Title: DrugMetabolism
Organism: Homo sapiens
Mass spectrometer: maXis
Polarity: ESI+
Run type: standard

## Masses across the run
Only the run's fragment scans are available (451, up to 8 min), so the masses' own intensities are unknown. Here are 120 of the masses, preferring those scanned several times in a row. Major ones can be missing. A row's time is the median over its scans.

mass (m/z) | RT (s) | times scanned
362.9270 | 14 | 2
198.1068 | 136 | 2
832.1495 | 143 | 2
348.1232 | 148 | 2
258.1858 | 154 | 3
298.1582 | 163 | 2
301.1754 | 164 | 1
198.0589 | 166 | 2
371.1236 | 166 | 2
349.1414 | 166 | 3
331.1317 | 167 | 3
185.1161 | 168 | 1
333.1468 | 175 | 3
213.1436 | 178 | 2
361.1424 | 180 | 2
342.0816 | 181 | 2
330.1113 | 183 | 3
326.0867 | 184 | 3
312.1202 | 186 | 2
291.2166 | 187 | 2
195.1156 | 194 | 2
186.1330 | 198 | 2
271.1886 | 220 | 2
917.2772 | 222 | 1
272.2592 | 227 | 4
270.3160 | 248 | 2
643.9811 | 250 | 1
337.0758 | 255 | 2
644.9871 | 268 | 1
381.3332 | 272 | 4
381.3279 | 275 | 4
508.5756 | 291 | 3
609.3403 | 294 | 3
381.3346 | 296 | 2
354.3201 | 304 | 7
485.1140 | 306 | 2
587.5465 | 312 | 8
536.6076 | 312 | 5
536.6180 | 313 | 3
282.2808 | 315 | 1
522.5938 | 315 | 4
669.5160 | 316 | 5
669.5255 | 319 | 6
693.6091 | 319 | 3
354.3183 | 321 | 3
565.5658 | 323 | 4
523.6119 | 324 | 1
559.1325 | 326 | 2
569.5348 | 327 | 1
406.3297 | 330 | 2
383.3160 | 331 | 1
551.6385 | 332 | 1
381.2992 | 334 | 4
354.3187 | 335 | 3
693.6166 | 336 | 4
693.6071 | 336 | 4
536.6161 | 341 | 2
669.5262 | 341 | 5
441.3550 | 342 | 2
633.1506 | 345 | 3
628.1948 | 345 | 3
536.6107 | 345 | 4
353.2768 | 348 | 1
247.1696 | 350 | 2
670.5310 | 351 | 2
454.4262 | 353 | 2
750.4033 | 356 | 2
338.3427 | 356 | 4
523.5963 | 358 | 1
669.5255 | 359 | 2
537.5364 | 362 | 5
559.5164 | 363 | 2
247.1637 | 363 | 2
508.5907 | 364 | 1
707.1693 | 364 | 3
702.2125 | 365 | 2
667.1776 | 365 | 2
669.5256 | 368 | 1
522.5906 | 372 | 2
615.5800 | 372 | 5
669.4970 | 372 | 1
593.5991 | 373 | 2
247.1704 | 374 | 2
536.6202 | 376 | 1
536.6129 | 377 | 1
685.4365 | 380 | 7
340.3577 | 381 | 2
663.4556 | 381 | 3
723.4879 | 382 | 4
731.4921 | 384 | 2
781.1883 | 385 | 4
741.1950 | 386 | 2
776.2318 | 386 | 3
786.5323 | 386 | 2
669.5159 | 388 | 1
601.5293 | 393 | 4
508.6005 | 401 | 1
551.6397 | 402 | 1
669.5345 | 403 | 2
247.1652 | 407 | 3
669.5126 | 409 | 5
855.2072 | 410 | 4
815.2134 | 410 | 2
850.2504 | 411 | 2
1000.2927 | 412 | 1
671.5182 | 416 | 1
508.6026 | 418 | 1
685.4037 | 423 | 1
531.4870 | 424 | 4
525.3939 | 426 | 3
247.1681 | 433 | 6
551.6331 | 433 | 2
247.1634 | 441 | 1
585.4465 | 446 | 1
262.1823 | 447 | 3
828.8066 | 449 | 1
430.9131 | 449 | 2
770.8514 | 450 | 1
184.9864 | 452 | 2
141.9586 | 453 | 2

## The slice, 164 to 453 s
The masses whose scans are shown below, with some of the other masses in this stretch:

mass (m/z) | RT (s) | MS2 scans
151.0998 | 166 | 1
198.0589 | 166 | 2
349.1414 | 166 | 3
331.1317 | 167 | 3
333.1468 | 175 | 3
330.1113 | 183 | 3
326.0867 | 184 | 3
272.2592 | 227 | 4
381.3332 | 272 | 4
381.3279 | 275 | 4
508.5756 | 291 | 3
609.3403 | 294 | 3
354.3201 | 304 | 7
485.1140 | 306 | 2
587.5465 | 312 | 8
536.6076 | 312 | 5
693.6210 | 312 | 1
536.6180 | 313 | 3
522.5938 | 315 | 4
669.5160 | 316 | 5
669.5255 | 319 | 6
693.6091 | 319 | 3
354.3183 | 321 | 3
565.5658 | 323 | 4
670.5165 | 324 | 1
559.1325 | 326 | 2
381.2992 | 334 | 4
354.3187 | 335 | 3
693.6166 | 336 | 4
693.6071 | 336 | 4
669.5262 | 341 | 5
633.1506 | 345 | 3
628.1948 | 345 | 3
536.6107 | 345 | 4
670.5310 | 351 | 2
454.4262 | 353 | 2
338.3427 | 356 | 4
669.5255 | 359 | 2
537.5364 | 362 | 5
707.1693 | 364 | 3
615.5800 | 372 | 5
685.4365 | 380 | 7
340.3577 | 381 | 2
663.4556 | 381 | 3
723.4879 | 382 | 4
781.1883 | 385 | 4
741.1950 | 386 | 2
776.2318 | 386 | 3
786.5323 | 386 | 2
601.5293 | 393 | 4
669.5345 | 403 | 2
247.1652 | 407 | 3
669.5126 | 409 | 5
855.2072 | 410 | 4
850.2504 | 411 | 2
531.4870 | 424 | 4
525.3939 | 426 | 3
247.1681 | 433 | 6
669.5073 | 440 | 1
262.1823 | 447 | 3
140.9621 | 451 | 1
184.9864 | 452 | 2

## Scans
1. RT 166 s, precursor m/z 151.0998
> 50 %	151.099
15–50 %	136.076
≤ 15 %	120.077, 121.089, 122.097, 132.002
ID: Mass differences fit CH2O to 121.089. Small ions: 122.097 C8H12N+.

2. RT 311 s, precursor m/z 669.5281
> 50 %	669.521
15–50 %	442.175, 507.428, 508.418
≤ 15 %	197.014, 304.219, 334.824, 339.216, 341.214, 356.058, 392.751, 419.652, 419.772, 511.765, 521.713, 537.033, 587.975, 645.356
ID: Tentative composition C34H73N2O10+. This ion alone may not settle the call.

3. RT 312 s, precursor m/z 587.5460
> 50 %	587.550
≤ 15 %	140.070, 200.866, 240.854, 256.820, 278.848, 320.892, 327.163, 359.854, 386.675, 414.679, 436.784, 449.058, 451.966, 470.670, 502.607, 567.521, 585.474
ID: Tentative composition C36H72N2NaO2+. This ion alone may not settle the call.

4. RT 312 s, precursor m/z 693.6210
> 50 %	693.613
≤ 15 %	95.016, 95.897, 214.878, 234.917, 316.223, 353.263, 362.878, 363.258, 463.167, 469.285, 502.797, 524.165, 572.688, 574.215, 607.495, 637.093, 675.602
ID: Tentative composition C40H85O8+. This ion alone may not settle the call. Much of the strong signal is not assigned to this ion.

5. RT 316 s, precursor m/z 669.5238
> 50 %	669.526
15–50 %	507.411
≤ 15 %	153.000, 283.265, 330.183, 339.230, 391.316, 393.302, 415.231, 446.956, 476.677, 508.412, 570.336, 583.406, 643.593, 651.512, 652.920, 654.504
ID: Tentative composition C34H73N2O10+. This ion alone may not settle the call.

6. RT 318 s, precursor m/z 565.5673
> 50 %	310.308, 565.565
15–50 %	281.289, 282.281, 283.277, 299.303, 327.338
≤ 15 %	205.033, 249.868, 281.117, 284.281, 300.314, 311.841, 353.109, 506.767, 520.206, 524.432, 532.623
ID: Tentatively N-[2-(hexadecanoylamino)ethyl]octadecanamide, CCCCCCCCCCCCCCCCCC(=O)NCCNC(=O)CCCCCCCCCCCCCCC or a related isomer (C36H72N2O2, [M+H]+). A better scan would help confirm this.
Assigned peaks:
  282.281 = C18H36NO+
  299.303 = C18H39N2O+
  310.308 = C20H40NO+
  327.338 = C20H43N2O+
  565.565 = precursor

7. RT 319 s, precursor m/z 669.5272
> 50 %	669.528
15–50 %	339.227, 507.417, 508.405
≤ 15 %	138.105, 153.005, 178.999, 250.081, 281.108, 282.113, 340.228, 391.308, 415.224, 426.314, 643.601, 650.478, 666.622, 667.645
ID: Tentative composition C34H73N2O10+. This ion alone may not settle the call.

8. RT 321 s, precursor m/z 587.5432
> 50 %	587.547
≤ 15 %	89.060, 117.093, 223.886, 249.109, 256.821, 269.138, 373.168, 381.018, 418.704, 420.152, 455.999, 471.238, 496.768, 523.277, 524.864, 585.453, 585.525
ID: Tentative composition C36H72N2NaO2+. This ion alone may not settle the call.

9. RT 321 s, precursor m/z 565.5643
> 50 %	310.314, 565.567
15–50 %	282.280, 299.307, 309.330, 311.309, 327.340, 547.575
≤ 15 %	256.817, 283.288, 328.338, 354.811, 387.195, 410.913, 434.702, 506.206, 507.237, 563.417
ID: The ion is C36H73N2O2+. A better scan would help confirm this.

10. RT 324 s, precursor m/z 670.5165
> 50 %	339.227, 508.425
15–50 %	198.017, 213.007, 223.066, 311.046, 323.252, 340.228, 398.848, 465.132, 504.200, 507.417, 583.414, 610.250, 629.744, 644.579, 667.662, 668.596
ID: Tentative composition C35H73O11+. What was isolated is the M+1 isotope of that ion.

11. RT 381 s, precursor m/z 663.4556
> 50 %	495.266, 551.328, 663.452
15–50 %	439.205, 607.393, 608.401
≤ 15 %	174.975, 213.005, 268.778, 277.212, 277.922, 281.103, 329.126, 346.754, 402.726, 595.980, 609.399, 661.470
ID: Ion C42H64O4P+, likely [M+H]+ of C42H63O4P; structure open.
Assigned peaks:
  329.126 = C19H22O3P+
  439.205 = C26H32O4P+
  495.266 = C30H40O4P+ loss of C12H24
  551.328 = C34H48O4P+ loss of C8H16
  607.393 = C38H56O4P+ loss of C4H8
  609.399 = C38H58O4P+ loss of C4H6
  663.452 = precursor
Structure candidates for C42H63O4P [M+H]+, most likely first:
  Tris(2,4-di-tert-butylphenyl)phosphate, CC(C)(C)c1ccc(OP(=O)(Oc2ccc(C(C)(C)C)cc2C(C)(C)C)Oc2ccc(C(C)(C)C)cc2C(C)(C)C)c(C(C)(C)C)c1 (0.45)
  tris(2,6-ditert-butylphenyl) phosphate, CC(C)(C)c1cccc(C(C)(C)C)c1OP(=O)(Oc1c(C(C)(C)C)cccc1C(C)(C)C)Oc1c(C(C)(C)C)cccc1C(C)(C)C (0.05)
  tris(2,5-ditert-butylphenyl) phosphate, CC(C)(C)c1ccc(C(C)(C)C)c(OP(=O)(Oc2cc(C(C)(C)C)ccc2C(C)(C)C)Oc2cc(C(C)(C)C)ccc2C(C)(C)C)c1 (0.05)
  none of these (0.45)

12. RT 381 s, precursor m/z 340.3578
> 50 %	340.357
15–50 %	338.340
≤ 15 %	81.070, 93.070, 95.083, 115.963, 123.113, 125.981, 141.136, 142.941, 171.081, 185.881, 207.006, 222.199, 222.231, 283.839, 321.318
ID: Tentative composition C22H46NO+. A better scan would help confirm this.

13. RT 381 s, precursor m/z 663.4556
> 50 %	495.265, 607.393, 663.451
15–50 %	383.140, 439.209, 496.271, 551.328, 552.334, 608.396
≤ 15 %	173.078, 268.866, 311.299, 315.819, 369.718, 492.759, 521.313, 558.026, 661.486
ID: Ion C42H64O4P+, likely [M+H]+ of C42H63O4P; structure open. Class: Organic phosphoric acids and derivatives.
Assigned peaks:
  383.140 = C22H24O4P+
  495.265 = C30H40O4P+ loss of C12H24
  521.313 = C33H46O3P+ loss of C9H18O
  551.328 = C34H48O4P+ loss of C8H16
  607.393 = C38H56O4P+ loss of C4H8
  663.451 = precursor
Structure candidates for C42H63O4P [M+H]+, most likely first:
  Tris(2,4-di-tert-butylphenyl)phosphate, CC(C)(C)c1ccc(OP(=O)(Oc2ccc(C(C)(C)C)cc2C(C)(C)C)Oc2ccc(C(C)(C)C)cc2C(C)(C)C)c(C(C)(C)C)c1 (0.23)
  tris(2,6-ditert-butylphenyl) phosphate, CC(C)(C)c1cccc(C(C)(C)C)c1OP(=O)(Oc1c(C(C)(C)C)cccc1C(C)(C)C)Oc1c(C(C)(C)C)cccc1C(C)(C)C (0.04)
  none of these (0.73)

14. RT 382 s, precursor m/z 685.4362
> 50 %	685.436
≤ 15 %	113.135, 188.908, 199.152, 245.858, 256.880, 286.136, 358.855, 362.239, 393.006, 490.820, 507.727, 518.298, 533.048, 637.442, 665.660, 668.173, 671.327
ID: Comes out with scan 11, and together they fit one molecule, C42H63O4P, as [M+H]+ there and [M+Na]+ here. That would make the ion C42H63NaO4P+.

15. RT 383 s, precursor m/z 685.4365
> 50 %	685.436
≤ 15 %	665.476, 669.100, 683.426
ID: Elutes with scan 11, and together they fit one molecule, C42H63O4P, as [M+H]+ there and [M+Na]+ here. The ion is then C42H63NaO4P+.

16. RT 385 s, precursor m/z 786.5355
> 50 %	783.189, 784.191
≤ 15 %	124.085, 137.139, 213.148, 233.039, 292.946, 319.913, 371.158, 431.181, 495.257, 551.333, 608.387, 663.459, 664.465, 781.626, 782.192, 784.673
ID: Tentative composition C42H77NO10P+. A better scan would help confirm this. Much of the strong signal is not assigned to this ion.

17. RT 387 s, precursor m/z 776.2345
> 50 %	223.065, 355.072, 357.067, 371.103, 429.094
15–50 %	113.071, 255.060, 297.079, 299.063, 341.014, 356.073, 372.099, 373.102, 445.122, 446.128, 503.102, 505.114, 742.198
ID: Reads as siloxane background ion. A better scan would help confirm this.

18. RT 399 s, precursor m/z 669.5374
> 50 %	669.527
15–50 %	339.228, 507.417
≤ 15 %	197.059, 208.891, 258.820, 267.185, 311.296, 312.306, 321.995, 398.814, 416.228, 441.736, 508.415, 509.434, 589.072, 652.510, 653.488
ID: Mass differences fit NH3 to 652.510. Candidate ion formulas, none certain: C38H73N2O7+, score 0.28.

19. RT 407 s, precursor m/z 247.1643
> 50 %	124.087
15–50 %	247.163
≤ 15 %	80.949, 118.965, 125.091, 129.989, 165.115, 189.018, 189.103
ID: Tentative composition C12H19N6+. A better scan would help confirm this.
Assigned peaks:
  124.087 = C6H10N3+ loss of C6H9N3
  247.163 = precursor

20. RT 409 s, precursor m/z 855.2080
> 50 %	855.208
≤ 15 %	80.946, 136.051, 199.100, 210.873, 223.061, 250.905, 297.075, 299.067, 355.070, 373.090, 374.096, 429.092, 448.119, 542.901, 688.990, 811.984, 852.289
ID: Tentative composition C42H40NaO18+. A better scan would help confirm this.
Assigned peaks:
  223.061 = C11H11O5+
  855.208 = precursor

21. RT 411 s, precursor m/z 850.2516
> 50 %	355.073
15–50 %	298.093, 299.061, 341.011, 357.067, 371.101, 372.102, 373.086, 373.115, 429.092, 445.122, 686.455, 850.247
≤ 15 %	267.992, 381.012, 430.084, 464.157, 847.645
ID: Reads as siloxane background ion. A better scan would help confirm this.

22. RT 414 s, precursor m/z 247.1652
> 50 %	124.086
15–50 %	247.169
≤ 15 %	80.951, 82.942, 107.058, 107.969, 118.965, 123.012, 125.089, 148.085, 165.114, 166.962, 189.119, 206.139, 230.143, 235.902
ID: Tentative composition C12H19N6+. A better scan would help confirm this.
Assigned peaks:
  124.086 = C6H10N3+ loss of C6H9N3
  148.085 = C8H10N3+ loss of C4H9N3
  165.114 = C8H13N4+ loss of C4H6N2
  206.139 = C10H16N5+ loss of C2H3N

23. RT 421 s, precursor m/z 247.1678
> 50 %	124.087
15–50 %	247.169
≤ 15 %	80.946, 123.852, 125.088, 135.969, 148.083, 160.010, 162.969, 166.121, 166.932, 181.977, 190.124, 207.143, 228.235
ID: The ion is C12H19N6+. A better scan would help confirm this.
Assigned peaks:
  124.087 = C6H10N3+ loss of C6H9N3

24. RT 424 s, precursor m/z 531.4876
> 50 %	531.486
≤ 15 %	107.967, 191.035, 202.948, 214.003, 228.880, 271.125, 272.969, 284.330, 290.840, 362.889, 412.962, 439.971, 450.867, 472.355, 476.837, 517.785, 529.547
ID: The ion is C32H64N2NaO2+. This ion alone may not settle the call.

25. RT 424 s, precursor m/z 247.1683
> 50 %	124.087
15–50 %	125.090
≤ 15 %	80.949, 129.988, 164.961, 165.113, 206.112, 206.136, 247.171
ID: The ion is C12H19N6+. A better scan would help confirm this.
Assigned peaks:
  124.087 = C6H10N3+ loss of C6H9N3
  165.113 = C8H13N4+ loss of C4H6N2

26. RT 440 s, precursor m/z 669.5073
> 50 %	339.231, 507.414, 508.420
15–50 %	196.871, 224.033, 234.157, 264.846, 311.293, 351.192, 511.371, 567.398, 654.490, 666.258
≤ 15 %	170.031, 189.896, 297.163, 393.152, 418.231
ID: Candidate ion formulas, none certain: C37H69N2O8+, score 0.11.

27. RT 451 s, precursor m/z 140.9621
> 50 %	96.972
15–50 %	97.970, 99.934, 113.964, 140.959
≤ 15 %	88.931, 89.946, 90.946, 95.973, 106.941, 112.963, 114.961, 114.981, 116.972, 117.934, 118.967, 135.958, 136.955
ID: Reads as inorganic or metal-containing ion.

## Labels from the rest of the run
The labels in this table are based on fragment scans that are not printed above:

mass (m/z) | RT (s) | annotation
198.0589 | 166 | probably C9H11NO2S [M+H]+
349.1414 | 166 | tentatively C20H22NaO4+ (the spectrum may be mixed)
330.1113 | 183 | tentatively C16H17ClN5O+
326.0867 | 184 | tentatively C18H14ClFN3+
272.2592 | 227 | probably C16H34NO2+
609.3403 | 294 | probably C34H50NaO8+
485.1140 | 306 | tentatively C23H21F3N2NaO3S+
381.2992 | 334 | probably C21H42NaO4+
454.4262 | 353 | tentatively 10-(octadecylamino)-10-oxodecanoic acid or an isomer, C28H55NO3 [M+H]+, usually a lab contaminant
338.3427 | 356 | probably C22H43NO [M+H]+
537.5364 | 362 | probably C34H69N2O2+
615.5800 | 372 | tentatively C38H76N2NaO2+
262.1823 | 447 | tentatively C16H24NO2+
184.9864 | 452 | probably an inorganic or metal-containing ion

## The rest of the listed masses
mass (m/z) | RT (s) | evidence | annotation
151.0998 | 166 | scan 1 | unknown
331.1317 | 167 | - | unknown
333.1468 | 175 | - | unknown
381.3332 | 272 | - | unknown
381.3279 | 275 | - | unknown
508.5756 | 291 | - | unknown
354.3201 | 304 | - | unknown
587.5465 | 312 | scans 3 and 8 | tentatively C36H72N2NaO2+
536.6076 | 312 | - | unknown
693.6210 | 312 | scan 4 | tentatively C40H85O8+ (the spectrum may be mixed)
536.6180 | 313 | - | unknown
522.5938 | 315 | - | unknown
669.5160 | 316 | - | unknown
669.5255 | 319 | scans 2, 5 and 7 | tentatively C34H73N2O10+
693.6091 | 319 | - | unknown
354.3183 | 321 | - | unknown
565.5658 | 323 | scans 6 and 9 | tentatively N-[2-(hexadecanoylamino)ethyl]octadecanamide or an isomer, C36H72N2O2 [M+H]+, usually a lab contaminant
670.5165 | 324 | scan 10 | perhaps an isotope peak of C35H73O11+
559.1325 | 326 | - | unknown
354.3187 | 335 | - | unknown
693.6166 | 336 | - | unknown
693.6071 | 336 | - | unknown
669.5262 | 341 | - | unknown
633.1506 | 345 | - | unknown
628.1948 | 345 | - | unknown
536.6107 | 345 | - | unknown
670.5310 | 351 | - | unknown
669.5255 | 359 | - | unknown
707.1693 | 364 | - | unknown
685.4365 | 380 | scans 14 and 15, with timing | probably [M+Na]+ of the molecule that gives 663.4556 (C42H63O4P)
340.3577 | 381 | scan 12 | tentatively C22H46NO+
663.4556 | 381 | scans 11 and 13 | probably C42H63O4P [M+H]+
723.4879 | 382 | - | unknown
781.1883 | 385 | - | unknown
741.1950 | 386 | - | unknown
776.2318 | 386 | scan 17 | probably a siloxane background ion
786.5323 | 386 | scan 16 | tentatively C42H77NO10P+ (the spectrum may be mixed)
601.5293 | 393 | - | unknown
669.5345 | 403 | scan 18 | unknown
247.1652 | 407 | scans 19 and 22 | tentatively C12H19N6+
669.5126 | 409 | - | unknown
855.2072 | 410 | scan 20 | tentatively C42H40NaO18+
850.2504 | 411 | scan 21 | probably a siloxane background ion
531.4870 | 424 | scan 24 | probably C32H64N2NaO2+
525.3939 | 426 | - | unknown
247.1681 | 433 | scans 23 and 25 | probably C12H19N6+
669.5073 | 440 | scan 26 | unknown
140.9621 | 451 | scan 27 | probably an inorganic or metal-containing ion

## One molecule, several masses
- At 381 s, 2 masses probably come from one molecule, C42H63O4P: 663.4556 [M+H]+ and 685.4365 [M+Na]+.